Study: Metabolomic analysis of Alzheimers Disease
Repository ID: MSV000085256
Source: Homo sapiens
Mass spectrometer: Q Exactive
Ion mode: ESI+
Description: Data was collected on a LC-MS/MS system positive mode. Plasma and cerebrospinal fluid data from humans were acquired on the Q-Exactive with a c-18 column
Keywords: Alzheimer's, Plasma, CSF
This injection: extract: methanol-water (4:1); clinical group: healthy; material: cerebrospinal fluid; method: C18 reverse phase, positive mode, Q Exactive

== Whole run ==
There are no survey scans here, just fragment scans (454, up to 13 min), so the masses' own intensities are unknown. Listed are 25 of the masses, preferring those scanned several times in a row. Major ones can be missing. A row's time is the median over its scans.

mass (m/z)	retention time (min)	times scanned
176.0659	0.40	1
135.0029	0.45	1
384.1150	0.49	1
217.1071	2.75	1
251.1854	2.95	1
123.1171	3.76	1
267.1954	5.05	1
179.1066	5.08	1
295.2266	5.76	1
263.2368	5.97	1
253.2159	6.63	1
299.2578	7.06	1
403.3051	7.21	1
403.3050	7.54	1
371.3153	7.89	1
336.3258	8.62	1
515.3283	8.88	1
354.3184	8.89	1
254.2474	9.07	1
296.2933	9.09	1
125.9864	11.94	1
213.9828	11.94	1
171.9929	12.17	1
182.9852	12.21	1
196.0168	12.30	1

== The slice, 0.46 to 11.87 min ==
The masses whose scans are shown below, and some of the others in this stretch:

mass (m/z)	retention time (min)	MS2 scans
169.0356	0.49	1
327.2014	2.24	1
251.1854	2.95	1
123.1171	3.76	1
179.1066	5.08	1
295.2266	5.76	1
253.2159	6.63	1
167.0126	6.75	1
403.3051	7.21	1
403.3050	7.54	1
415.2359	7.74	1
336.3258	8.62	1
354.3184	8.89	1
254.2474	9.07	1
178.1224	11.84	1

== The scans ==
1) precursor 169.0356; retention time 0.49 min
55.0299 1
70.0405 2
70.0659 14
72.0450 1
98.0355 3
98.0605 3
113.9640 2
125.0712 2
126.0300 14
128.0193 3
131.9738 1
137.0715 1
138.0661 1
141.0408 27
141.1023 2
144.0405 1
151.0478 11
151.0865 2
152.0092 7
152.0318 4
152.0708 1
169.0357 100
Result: Tentatively Uric acid, O=c1[nH]c(=O)c2[nH]c(O)nc2[nH]1 (C5H4N4O3, [M+H]+). Likely class: Imidazopyrimidines.
Candidates for C5H4N4O3 [M+H]+, with the chance of each: 0.58 Uric acid, O=c1[nH]c(=O)c2[nH]c(O)nc2[nH]1; 0.05 2,4-dihydro-1H-pyrazolo[4,3-d]pyrimidine-3,5,7-trione, O=c1[nH]c(=O)c2[nH][nH]c(=O)c2[nH]1; 0.04 7-hydroxy-3H-purine-2,6-dione, O=c1[nH]c(=O)c2c(ncn2O)[nH]1; 0.33 something else
Assigned peaks: 169.0357 precursor; 141.0408 C4H5N4O2+ loss of CO; 126.0300 C4H4N3O2+ loss of HNCO; 98.0355 C3H4N3O+ loss of C2HNO2; 55.0299 C2H3N2+

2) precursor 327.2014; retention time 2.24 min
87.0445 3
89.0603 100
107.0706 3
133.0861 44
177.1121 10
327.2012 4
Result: Likely heptaethylene glycol, OCCOCCOCCOCCOCCOCCOCCO (C14H30O8, [M+H]+). Likely class: Organooxygen compounds.
Candidates for C14H30O8 [M+H]+, with the chance of each: 0.82 heptaethylene glycol, OCCOCCOCCOCCOCCOCCOCCO; 0.18 something else
Assigned peaks: 327.2012 precursor; 177.1121 C8H17O4+ (piece *CCOCCOCCOCCO); 133.0861 C6H13O3+ (piece *CCOCCOCCO); 89.0603 C4H9O2+ (piece *CCOCCO)

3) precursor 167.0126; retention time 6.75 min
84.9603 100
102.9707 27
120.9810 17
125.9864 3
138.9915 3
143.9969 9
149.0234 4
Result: Reads as inorganic or metal-containing ion.

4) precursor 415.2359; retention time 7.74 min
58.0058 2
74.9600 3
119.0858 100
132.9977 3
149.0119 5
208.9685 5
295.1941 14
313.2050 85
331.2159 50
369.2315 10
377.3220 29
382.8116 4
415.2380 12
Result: Small ions: 119.0858 C9H11+. Formula candidates: C20H36N2O5P+, score 0.18.

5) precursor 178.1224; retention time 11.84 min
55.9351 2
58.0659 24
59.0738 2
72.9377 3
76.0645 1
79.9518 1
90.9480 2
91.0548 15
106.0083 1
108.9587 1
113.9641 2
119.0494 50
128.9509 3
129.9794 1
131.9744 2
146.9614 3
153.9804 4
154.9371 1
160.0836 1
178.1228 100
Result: Tentative composition C11H16NO+. The call may need more than this one scan.
Candidates for C11H16NO [M]+, with the chance of each: 0.20 (2-formylphenyl)methyl-trimethylazanium, C[N+](C)(C)Cc1ccccc1C=O; 0.12 trimethyl(phenacyl)azanium, C[N+](C)(C)CC(=O)c1ccccc1; 0.08 (3-formylphenyl)methyl-trimethylazanium, C[N+](C)(C)Cc1cccc(C=O)c1; 0.05 (4-formylphenyl)methyl-trimethylazanium, C[N+](C)(C)Cc1ccc(C=O)cc1; 0.55 something else
Assigned peaks: 178.1228 precursor; 119.0494 C8H7O+ loss of C3H9N; 91.0548 C7H7+ loss of C4H9NO; 58.0659 C3H8N+

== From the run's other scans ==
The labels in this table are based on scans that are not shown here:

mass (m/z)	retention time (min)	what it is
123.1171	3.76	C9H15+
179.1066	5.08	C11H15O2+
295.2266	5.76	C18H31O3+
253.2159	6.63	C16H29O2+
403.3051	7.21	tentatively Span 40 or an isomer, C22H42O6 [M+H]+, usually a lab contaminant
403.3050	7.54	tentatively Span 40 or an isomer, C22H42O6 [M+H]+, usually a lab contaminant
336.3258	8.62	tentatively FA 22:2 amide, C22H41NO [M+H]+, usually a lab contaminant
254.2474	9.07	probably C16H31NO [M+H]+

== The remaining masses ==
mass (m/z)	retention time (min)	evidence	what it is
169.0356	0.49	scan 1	tentatively Uric acid, C5H4N4O3 [M+H]+
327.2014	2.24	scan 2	likely heptaethylene glycol, C14H30O8 [M+H]+, usually a lab contaminant
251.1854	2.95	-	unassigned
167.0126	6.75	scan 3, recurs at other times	probably an inorganic or metal-containing ion (perhaps background, or a peak's tail)
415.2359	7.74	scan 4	unassigned
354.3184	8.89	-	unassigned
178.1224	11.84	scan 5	tentatively C11H16NO+